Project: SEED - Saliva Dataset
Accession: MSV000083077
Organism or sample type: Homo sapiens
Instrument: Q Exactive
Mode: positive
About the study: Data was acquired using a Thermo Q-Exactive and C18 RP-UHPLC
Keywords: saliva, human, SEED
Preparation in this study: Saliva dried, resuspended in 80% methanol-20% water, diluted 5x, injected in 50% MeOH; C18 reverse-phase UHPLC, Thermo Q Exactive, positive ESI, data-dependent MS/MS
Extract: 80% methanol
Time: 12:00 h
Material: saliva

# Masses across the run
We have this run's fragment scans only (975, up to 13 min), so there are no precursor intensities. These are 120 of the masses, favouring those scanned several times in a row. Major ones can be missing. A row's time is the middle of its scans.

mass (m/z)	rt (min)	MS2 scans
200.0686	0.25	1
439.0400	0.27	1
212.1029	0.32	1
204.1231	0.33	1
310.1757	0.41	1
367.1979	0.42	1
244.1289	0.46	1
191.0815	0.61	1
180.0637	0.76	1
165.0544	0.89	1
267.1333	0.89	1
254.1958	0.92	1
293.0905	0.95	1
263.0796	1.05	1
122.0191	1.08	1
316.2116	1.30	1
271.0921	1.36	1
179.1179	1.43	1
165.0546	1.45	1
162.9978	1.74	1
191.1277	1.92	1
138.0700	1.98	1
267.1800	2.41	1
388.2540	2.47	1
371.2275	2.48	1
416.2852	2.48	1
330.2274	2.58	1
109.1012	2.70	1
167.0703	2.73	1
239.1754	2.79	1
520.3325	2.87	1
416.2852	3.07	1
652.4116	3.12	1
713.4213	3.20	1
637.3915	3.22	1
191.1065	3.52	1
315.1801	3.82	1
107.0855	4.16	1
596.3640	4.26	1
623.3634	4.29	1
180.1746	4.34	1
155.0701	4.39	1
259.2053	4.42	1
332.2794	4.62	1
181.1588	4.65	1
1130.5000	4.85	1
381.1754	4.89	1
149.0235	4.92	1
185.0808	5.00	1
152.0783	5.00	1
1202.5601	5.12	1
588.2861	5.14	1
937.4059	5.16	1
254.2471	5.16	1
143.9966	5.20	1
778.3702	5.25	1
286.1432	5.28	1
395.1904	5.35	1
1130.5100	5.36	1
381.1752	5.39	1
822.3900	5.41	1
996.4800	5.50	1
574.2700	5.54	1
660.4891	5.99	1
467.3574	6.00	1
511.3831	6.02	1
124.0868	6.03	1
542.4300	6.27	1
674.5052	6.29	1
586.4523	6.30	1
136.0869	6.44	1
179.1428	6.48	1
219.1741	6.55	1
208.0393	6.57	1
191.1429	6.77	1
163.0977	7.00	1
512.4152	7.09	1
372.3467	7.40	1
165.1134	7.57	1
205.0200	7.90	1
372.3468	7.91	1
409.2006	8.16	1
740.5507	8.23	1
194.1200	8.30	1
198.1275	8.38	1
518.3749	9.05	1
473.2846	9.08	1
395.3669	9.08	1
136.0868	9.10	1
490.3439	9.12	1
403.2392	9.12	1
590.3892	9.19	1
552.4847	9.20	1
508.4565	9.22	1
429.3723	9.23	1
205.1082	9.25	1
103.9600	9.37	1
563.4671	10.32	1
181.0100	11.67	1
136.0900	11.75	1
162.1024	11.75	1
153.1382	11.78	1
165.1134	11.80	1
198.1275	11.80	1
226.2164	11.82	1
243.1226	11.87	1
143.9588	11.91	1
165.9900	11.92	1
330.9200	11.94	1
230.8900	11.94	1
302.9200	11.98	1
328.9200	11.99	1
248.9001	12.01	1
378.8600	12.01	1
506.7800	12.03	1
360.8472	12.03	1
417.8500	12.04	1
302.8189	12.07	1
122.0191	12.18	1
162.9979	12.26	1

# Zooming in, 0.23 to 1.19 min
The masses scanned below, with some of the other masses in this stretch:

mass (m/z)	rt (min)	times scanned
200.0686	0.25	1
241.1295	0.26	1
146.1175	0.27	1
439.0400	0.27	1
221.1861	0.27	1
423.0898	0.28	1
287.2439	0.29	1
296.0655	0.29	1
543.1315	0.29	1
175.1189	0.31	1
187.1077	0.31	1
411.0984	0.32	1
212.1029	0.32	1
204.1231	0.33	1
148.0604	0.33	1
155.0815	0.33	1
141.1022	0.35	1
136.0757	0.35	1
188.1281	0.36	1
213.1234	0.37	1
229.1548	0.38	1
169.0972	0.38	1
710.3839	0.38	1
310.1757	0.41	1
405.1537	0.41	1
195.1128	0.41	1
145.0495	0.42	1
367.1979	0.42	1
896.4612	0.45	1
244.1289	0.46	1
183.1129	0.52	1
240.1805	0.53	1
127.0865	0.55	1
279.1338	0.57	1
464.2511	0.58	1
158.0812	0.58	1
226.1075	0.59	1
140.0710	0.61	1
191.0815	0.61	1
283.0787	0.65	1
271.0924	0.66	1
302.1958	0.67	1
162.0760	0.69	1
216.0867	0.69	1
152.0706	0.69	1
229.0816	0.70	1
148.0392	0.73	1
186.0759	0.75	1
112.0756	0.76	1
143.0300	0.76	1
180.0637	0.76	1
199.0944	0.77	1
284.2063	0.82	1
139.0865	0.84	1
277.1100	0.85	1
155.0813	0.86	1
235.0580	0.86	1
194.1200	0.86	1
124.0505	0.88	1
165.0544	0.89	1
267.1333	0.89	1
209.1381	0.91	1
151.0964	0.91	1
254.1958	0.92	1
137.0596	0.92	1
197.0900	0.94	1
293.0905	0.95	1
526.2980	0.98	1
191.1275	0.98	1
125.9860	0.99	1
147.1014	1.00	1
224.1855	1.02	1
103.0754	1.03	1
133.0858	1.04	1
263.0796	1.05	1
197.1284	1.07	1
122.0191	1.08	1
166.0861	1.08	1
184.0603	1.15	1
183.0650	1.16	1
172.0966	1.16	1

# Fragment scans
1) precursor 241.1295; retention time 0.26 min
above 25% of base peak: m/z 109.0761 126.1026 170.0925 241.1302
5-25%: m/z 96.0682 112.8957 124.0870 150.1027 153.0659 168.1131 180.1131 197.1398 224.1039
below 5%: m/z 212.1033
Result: [M+H]+ of Anserine (C10H16N4O3); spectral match. Cn1cncc1CC(NC(=O)CCN)C(=O)O A positional isomer or stereoisomer could give the same spectrum.
Annotated peaks: 109.0761 C6H9N2+ | 124.0870 C6H10N3+ | 126.1026 C6H12N3+ | 150.1027 C8H12N3+ (loss of C2H5NO3) | 153.0659 C7H9N2O2+ (*C(Cc1cncn1C)C(=O)O) | 168.1131 C8H14N3O+ (loss of C2H3NO2) | 170.0925 C7H12N3O2+ (*NC(Cc1cncn1C)C(=O)O) | 180.1131 C9H14N3O+ (loss of CH3NO2) | 197.1398 C9H17N4O+ (loss of CO2) | 212.1033 C9H14N3O3+ (loss of CH3N) | 224.1039 C10H14N3O3+ (loss of NH3) | 241.1302 C10H17N4O3+ precursor

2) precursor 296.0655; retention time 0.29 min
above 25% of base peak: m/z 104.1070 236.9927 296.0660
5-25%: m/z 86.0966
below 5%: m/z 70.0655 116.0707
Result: Glycero-3-phosphocholine, C[N+](C)(C)CCOP(=O)([O-])OCC(O)CO; C8H20NO6P, [M+K]+. No standard was run. Confidence 0.94. Class: Glycerophospholipids.
Structure candidates for C8H20NO6P [M+K]+, most likely first: Glycero-3-phosphocholine, C[N+](C)(C)CCOP(=O)([O-])OCC(O)CO, p=0.94 | none of these, p=0.06
Annotated peaks: 86.0966 C5H12N+ | 104.1070 C5H14NO+ choline | 236.9927 C5H11KO6P+ (*CCOP(=O)([O-])OCC(O)CO) | 296.0660 C8H20KNO6P+ precursor

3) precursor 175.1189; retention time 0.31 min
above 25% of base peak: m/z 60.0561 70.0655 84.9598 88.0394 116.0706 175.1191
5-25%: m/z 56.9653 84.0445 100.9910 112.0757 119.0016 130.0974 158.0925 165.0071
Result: Composition C6H15N4O2+; not identified further. Confidence 1.00. Class: Carboxylic acids and derivatives. May be an in-source fragment.
Annotated peaks: 70.0655 C4H8N+ | 84.0445 C4H6NO+ (loss of C2H9N3O) | 88.0394 C3H6NO2+ (loss of C3H9N3) | 116.0706 C5H10NO2+ (loss of CH5N3) | 130.0974 C5H12N3O+ (loss of CH3NO) | 158.0925 C6H12N3O2+ (loss of NH3) | 175.1191 C6H15N4O2+ precursor

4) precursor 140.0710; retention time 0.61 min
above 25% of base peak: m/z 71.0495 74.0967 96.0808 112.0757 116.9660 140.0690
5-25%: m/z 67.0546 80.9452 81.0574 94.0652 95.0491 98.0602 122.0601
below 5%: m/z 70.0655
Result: Losses from the precursor: H2O to 122.0601, CO to 112.0757, CO2 to 96.0808, CH2O2 to 94.0652. Small ions: 122.0601 C7H8NO+, 112.0757 C6H10NO+, 98.0602 C5H8NO+, 96.0808 C6H10N+, 95.0491 C6H7O+, 94.0652 C6H8N+, 74.0967 C4H12N+, 71.0495 C4H7O+, 70.0655 C4H8N+, 67.0546 C5H7+.

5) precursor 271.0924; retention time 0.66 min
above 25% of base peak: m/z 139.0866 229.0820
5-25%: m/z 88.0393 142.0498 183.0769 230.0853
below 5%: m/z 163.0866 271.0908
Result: C11H15N2O6+; most likely C11H14N2O6 as [M+H]+. No structure assigned. Confidence 0.87. Class: Carboxylic acids and derivatives.
Annotated peaks: 88.0393 C3H6NO2+ | 139.0866 C7H11N2O+ | 142.0498 C6H8NO3+ | 183.0769 C8H11N2O3+ (loss of C3H4O3) | 229.0820 C9H13N2O5+ (loss of C2H2O) | 271.0908 C11H15N2O6+ precursor

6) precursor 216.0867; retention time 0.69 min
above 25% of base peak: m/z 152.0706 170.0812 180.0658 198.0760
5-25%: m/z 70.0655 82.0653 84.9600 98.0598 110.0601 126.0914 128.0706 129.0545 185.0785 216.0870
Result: C9H14NO5+; most likely C9H13NO5 as [M+H]+. No structure assigned. Confidence 0.88.
Annotated peaks: 70.0655 C4H8N+ | 82.0653 C5H8N+ | 98.0598 C5H8NO+ | 110.0601 C6H8NO+ | 126.0914 C7H12NO+ (loss of C2H2O4) | 128.0706 C6H10NO2+ (loss of C3H4O3) | 129.0545 C6H9O3+ (loss of C3H5NO2) | 152.0706 C8H10NO2+ (loss of CH2O2 + H2O) | 170.0812 C8H12NO3+ (loss of CH2O2) | 180.0658 C9H10NO3+ (loss of 2 H2O) | 198.0760 C9H12NO4+ (loss of H2O) | 216.0870 C9H14NO5+ precursor

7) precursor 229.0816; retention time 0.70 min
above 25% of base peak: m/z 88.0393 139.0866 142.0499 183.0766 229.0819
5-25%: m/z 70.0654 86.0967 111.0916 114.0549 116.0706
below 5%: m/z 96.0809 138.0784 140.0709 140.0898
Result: Composition C9H13N2O5+; not identified further. Confidence 1.00. Class: Carboxylic acids and derivatives.
Annotated peaks: 70.0654 C4H8N+ | 88.0393 C3H6NO2+ | 111.0916 C6H11N2+ | 114.0549 C5H8NO2+ | 116.0706 C5H10NO2+ | 139.0866 C7H11N2O+ (loss of C2H2O4) | 142.0499 C6H8NO3+ (loss of C3H5NO2) | 183.0766 C8H11N2O3+ (loss of CH2O2) | 229.0819 C9H13N2O5+ precursor

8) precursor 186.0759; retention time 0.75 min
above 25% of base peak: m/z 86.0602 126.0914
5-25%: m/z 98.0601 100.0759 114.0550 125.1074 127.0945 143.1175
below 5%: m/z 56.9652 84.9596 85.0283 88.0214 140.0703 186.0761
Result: C8H12NO4+; most likely C8H11NO4 as [M+H]+. No structure assigned. Confidence 0.90.
Annotated peaks: 86.0602 C4H8NO+ | 98.0601 C5H8NO+ (loss of C3H4O3) | 100.0759 C5H10NO+ (loss of C3H2O3) | 114.0550 C5H8NO2+ (loss of C3H4O2) | 186.0761 C8H12NO4+ precursor

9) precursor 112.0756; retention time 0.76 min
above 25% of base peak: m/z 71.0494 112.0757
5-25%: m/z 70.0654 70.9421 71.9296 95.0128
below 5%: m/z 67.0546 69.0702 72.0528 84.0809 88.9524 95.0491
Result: Composition C6H10NO+; not identified further. Confidence 1.00.
Annotated peaks: 70.0654 C4H8N+ (loss of C2H2O) | 71.0494 C4H7O+ (loss of C2H3N) | 112.0757 C6H10NO+ precursor

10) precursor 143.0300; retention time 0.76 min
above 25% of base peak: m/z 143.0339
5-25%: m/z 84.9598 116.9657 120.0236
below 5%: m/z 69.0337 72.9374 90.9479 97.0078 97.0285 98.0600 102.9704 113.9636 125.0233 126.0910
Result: Not annotated.

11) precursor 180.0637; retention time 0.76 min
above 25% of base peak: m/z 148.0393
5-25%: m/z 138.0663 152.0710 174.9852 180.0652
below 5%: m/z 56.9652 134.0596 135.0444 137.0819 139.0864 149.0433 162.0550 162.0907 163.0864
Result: Small ions: 138.0663 C6H8N3O+.

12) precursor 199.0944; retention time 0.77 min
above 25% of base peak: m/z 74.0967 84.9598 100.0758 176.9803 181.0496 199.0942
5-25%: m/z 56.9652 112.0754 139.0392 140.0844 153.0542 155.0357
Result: Best ion formula, uncertain: C8H16NaO4+. Another ion of the same compound would help confirm this. Much of the strong signal is not assigned to this ion.

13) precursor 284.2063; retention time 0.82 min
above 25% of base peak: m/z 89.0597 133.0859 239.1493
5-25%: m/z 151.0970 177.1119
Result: [M+NH4]+ of C12H26O6; best candidate, uncertain: 3,6,9,12,15-Pentaoxaheptadecan-1-ol, CCOCCOCCOCCOCCOCCO. Confidence 0.55. Class: Organooxygen compounds.
Structure candidates for C12H26O6 [M+NH4]+, most likely first: 3,6,9,12,15-Pentaoxaheptadecan-1-ol, CCOCCOCCOCCOCCOCCO, p=0.55 | none of these, p=0.45
Annotated peaks: 89.0597 C4H9O2+ | 133.0859 C6H13O3+ | 151.0970 C6H15O4+ | 239.1493 C10H23O6+ (loss of C2H7N)

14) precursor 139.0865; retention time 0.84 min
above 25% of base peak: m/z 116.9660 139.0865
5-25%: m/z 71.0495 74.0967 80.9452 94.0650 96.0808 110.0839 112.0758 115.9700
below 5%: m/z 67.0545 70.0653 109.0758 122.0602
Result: Best ion formula, uncertain: C7H11N2O+. Confidence 0.76.
Annotated peaks: 67.0545 C5H7+ (loss of C2H4N2O) | 70.0653 C4H8N+ (loss of C3H3NO) | 71.0495 C4H7O+ (loss of C3H4N2) | 94.0650 C6H8N+ (loss of CH3NO) | 96.0808 C6H10N+ (loss of HNCO) | 109.0758 C6H9N2+ (loss of CH2O) | 112.0758 C6H10NO+ (loss of HCN) | 122.0602 C7H8NO+ (loss of NH3) | 139.0865 C7H11N2O+ precursor

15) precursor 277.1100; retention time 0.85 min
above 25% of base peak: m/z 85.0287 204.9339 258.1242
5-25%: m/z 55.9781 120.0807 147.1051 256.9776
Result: Small ions: 120.0807 C8H10N+, 85.0287 C4H5O2+. Commonly read as 120.0807 (phenylalanine immonium), though other structures fit.

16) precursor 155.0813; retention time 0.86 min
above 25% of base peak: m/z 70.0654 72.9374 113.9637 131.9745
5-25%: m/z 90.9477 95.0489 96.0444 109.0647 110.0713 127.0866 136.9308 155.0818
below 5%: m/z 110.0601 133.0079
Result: Likely Cyclo-prolylglycine, O=C1NCC(=O)N2CCCC12 or a close isomer (C7H10N2O2, [M+H]+). Much of the strong signal is not assigned to this ion.

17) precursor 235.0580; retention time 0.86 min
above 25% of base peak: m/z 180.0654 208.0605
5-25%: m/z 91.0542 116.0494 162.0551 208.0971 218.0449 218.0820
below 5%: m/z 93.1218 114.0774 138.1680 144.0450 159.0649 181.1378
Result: Small ions: 116.0494 C8H6N+, 91.0542 C7H7+.

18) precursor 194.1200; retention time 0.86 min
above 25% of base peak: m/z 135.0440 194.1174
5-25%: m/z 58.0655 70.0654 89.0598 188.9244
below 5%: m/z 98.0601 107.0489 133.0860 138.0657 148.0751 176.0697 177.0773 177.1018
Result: C11H16NO2+; most likely C11H15NO2 as [M+H]+. No structure assigned. Confidence 0.86.
Structure candidates for C11H15NO2 [M+H]+, most likely first: Butyl 4-aminobenzoate, CCCCOC(=O)c1ccc(N)cc1, p=0.28 | pentyl pyridine-4-carboxylate, CCCCCOC(=O)c1ccncc1, p=0.07 | none of these, p=0.65
Annotated peaks: 58.0655 C3H8N+ | 70.0654 C4H8N+ | 98.0601 C5H8NO+ (loss of C6H8O) | 135.0440 C8H7O2+ (loss of C3H9N) | 194.1174 C11H16NO2+ precursor

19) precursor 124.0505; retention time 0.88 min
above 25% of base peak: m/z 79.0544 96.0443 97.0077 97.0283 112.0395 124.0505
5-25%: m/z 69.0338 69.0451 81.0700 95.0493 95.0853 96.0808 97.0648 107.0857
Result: Best ion formula, uncertain: C5H6N3O+.

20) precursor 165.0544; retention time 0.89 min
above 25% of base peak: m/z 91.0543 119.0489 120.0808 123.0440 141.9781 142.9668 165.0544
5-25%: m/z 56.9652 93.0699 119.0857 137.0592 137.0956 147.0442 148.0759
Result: Losses from the precursor: CO to 137.0592, C2H2O to 123.0440, CH2O2 to 119.0489, C2H2O3 to 91.0543. Small ions: 123.0440 C7H7O2+, 93.0699 C7H9+, 91.0543 C7H7+. Commonly read as 91.0543 (benzyl or tropylium), though other structures fit.

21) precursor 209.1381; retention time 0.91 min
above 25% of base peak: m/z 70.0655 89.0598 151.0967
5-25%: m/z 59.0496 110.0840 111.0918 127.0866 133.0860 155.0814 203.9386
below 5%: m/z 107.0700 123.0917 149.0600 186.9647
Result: Small ions: 151.0967 C6H15O4+, 133.0860 C6H13O3+, 127.0866 C6H11N2O+, 111.0918 C6H11N2+, 89.0598 C4H9O2+, 70.0655 C4H8N+, 59.0496 C3H7O+. Commonly read as 133.0860 (polyethylene glycol unit), 89.0598 (polyethylene glycol unit), 70.0655 (proline immonium), though other structures fit.

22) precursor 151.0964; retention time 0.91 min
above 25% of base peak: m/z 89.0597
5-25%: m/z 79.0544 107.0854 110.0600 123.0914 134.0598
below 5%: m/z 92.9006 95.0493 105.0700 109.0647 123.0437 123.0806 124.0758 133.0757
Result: [M+H]+ of C6H14O4; a weak lead is Triethylene glycol, OCCOCCOCCO or something close to it. Confidence 0.52. Class: Organooxygen compounds.
Structure candidates for C6H14O4 [M+H]+, most likely first: Triethylene glycol, OCCOCCOCCO, p=0.22 | none of these, p=0.78
Annotated peaks: 79.0544 C6H7+ | 89.0597 C4H9O2+ (loss of C2H6O2)

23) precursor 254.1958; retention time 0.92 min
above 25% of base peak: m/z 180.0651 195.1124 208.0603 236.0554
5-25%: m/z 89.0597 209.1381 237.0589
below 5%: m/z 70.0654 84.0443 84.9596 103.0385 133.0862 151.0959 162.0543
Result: Best ion formula, uncertain: C11H28NO5+. This scan alone may not settle the call. Much of the strong signal is not assigned to this ion.

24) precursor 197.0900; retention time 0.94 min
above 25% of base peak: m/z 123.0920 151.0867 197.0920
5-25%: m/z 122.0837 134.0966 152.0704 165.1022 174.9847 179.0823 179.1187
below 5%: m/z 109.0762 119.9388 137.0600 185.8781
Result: C9H13N2O3+; most likely C9H12N2O3 as [M+H]+. No structure assigned. Confidence 0.77.
Annotated peaks: 109.0762 C6H9N2+ (loss of C3H4O3) | 122.0837 C7H10N2+• | 123.0920 C7H11N2+ (loss of C2H2O3) | 137.0600 C8H9O2+ (loss of CH4N2O) | 151.0867 C8H11N2O+ (loss of CH2O2) | 152.0704 C8H10NO2+ (loss of CH3NO) | 179.0823 C9H11N2O2+ (loss of H2O) | 197.0920 C9H13N2O3+ precursor

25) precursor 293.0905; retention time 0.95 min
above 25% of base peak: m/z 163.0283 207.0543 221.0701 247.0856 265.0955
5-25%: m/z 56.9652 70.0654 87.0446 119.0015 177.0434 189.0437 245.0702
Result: Losses from the precursor: CO to 265.0955, CH2O2 to 247.0856. Small ions: 87.0446 C4H7O2+, 70.0654 C4H8N+.

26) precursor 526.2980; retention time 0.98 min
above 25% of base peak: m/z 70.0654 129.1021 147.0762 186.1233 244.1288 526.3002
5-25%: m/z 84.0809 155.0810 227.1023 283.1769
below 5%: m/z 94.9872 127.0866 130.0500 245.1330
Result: Composition C23H40N7O7+; not identified further. Confidence 1.00. Class: Polypeptides.
Annotated peaks: 70.0654 C4H8N+ | 84.0809 C5H10N+ | 127.0866 C6H11N2O+ | 129.1021 C6H13N2O+ | 147.0762 C5H11N2O3+ | 155.0810 C7H11N2O2+ | 186.1233 C8H16N3O2+ | 227.1023 C10H15N2O4+ | 244.1288 C10H18N3O4+ | 283.1769 C13H23N4O3+ | 526.3002 C23H40N7O7+ precursor

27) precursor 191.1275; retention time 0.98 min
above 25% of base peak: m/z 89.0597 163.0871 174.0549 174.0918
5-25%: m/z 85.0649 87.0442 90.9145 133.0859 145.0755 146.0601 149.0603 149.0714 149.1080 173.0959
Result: C9H19O4+; most likely C9H18O4 as [M+H]+. No structure assigned.

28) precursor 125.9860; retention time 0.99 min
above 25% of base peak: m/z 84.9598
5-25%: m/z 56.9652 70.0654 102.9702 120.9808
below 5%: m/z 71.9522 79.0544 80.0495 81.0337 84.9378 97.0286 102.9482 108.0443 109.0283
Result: Likely calcium adduct ion: CaC3H4NO2+. Confidence 0.65.

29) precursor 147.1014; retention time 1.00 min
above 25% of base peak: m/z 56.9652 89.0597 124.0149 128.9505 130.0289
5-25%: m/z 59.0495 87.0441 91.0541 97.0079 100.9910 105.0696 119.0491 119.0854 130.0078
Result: Small ions: 89.0597 C4H9O2+, 87.0441 C4H7O2+, 59.0495 C3H7O+. Commonly read as 89.0597 (polyethylene glycol unit), though other structures fit.

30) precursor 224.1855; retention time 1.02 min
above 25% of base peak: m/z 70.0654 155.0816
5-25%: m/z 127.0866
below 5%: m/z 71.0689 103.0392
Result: Best ion formula, uncertain: C10H26NO4+. This scan alone may not settle the call. Confidence 0.71.
Structure candidates for C10H22O4 [M+NH4]+, most likely first: Triethylene glycol monobutyl ether, CCCCOCCOCCOCCO, p=0.10 | none of these, p=0.90
Annotated peaks: 70.0654 C4H8N+

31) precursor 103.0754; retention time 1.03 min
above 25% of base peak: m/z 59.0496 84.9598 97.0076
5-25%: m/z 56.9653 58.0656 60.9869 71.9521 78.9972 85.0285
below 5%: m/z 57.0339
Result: Composition C5H11O2+; not identified further. Much of the strong signal is not assigned to this ion.

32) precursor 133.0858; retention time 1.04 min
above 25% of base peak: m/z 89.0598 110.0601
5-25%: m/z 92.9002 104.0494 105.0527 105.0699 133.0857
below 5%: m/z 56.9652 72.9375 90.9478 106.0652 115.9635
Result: Composition C6H13O3+; not identified further. May be an in-source fragment. Confidence 1.00.
Annotated peaks: 89.0598 C4H9O2+ (loss of C2H4O) | 133.0857 C6H13O3+ precursor

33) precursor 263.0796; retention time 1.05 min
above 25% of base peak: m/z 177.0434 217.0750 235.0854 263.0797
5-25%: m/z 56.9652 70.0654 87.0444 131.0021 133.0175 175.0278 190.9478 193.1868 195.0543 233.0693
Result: Likely metal adduct ion. Confidence 0.70.

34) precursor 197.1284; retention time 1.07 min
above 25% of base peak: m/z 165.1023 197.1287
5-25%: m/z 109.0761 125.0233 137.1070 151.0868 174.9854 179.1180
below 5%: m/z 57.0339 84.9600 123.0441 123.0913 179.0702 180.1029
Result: C10H17N2O2+; most likely C10H16N2O2 as [M+H]+. No structure assigned. Confidence 0.78.
Annotated peaks: 109.0761 C6H9N2+ (loss of C4H8O2) | 137.1070 C8H13N2+ (loss of C2H4O2) | 151.0868 C8H11N2O+ (loss of C2H6O) | 165.1023 C9H13N2O+ (loss of CH4O) | 179.1180 C10H15N2O+ (loss of H2O) | 197.1287 C10H17N2O2+ precursor

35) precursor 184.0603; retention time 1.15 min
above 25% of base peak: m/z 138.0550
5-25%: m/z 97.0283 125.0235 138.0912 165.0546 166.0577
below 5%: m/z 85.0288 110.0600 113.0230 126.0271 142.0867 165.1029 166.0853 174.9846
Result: C8H10NO4+; most likely C8H9NO4 as [M+H]+. No structure assigned. Confidence 0.97.
Annotated peaks: 97.0283 C5H5O2+ (loss of C3H5NO2) | 125.0235 C6H5O3+ (loss of C2H5NO) | 138.0550 C7H8NO2+ (loss of CH2O2)

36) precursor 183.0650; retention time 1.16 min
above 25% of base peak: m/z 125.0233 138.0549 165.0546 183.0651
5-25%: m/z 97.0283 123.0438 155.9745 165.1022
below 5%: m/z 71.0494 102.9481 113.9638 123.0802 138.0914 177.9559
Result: C9H11O4+; most likely C9H10O4 as [M+H]+. No structure assigned. Confidence 0.94.
Annotated peaks: 71.0494 C4H7O+ | 97.0283 C5H5O2+ (loss of C4H6O2) | 123.0438 C7H7O2+ (loss of C2H4O2) | 125.0233 C6H5O3+ (loss of C3H6O) | 165.0546 C9H9O3+ (loss of H2O) | 183.0651 C9H11O4+ precursor

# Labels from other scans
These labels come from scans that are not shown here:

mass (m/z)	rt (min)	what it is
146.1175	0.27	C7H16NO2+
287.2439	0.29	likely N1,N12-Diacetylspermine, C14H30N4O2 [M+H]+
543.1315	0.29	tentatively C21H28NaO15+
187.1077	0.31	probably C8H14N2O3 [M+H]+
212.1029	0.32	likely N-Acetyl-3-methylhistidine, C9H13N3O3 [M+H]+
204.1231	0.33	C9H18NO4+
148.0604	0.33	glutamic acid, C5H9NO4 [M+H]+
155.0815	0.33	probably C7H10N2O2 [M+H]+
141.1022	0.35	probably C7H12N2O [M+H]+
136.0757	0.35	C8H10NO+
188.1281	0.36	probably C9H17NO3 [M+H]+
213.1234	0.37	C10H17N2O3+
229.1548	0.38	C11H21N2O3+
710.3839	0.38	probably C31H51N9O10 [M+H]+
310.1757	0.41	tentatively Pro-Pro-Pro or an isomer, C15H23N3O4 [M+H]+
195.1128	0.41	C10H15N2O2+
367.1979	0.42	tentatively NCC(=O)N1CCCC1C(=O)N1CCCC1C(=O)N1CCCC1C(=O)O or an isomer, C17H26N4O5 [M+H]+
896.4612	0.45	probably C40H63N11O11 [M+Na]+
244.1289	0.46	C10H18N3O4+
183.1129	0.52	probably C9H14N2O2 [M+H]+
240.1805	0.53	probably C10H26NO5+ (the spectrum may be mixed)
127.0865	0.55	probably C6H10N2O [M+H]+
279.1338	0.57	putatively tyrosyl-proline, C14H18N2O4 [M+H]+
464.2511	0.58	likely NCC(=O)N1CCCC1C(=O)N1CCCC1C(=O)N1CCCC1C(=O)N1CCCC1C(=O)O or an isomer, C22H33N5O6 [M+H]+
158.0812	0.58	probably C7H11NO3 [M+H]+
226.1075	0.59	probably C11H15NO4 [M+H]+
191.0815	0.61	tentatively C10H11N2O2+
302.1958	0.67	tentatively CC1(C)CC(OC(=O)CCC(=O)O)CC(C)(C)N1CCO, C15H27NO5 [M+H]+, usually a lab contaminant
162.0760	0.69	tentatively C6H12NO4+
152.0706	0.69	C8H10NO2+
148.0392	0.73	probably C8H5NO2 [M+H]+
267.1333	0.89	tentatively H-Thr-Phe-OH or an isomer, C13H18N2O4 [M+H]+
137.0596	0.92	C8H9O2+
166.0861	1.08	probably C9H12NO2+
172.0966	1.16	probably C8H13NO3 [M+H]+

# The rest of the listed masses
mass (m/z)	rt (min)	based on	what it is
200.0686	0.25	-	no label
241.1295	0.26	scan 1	putatively Anserine, C10H16N4O3 [M+H]+
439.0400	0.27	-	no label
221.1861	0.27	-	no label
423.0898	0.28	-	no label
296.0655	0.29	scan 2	Glycero-3-phosphocholine, C8H20NO6P [M+K]+
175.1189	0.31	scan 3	C6H15N4O2+
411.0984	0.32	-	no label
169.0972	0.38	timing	probably [M+H-H2O]+ of the molecule that gives 187.1077 (C8H14N2O3)
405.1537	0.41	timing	probably [M+K]+ of the molecule that gives 367.1979 (tentatively NCC(=O)N1CCCC1C(=O)N1CCCC1C(=O)N1CCCC1C(=O)O or an isomer)
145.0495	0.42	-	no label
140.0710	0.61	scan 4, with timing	probably [M+H-H2O]+ of the molecule that gives 158.0812 (C7H11NO3)
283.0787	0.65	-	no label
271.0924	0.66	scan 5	probably C11H14N2O6 [M+H]+
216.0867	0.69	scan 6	probably C9H13NO5 [M+H]+
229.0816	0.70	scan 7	C9H13N2O5+
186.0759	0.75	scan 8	probably C8H11NO4 [M+H]+
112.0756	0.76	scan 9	C6H10NO+
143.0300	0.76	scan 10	no label
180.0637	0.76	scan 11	no label
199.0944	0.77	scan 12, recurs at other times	tentatively C8H16NaO4+ (the spectrum may be mixed) (perhaps background, or a peak's tail)
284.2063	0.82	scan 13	tentatively 3,6,9,12,15-Pentaoxaheptadecan-1-ol, C12H26O6 [M+NH4]+, usually a lab contaminant
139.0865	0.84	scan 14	tentatively C7H11N2O+
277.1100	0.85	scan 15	no label
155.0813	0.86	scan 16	likely Cyclo-prolylglycine or an isomer, C7H10N2O2 [M+H]+ (the spectrum may be mixed)
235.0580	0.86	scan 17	no label
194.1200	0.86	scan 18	probably C11H15NO2 [M+H]+
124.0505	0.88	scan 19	tentatively C5H6N3O+
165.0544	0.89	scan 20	no label
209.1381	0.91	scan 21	no label
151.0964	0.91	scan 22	tentatively Triethylene glycol or an isomer, C6H14O4 [M+H]+, usually a lab contaminant
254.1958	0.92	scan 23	tentatively C11H28NO5+ (the spectrum may be mixed)
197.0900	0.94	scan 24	probably C9H12N2O3 [M+H]+
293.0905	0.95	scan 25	no label
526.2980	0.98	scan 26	C23H40N7O7+
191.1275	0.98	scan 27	probably C9H18O4 [M+H]+
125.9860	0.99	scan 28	probably a calcium adduct ion
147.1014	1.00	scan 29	no label
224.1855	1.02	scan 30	tentatively C10H26NO4+
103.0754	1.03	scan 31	probably C5H11O2+ (the spectrum may be mixed)
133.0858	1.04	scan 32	C6H13O3+
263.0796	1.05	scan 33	probably a metal adduct ion
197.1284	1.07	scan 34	probably C10H16N2O2 [M+H]+
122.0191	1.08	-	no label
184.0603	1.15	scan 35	probably C8H9NO4 [M+H]+
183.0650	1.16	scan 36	probably C9H10O4 [M+H]+

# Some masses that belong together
- At 0.31 min, 2 masses probably come from one molecule, C8H14N2O3: 187.1077 [M+H]+ and 169.0972 [M+H-H2O]+.
- At 0.42 min, 2 masses probably come from one molecule, tentatively NCC(=O)N1CCCC1C(=O)N1CCCC1C(=O)N1CCCC1C(=O)O or an isomer (C17H26N4O5): 367.1979 [M+H]+ and 405.1537 [M+K]+.
- At 0.58 min, 2 masses probably come from one molecule, C7H11NO3: 158.0812 [M+H]+ and 140.0710 [M+H-H2O]+.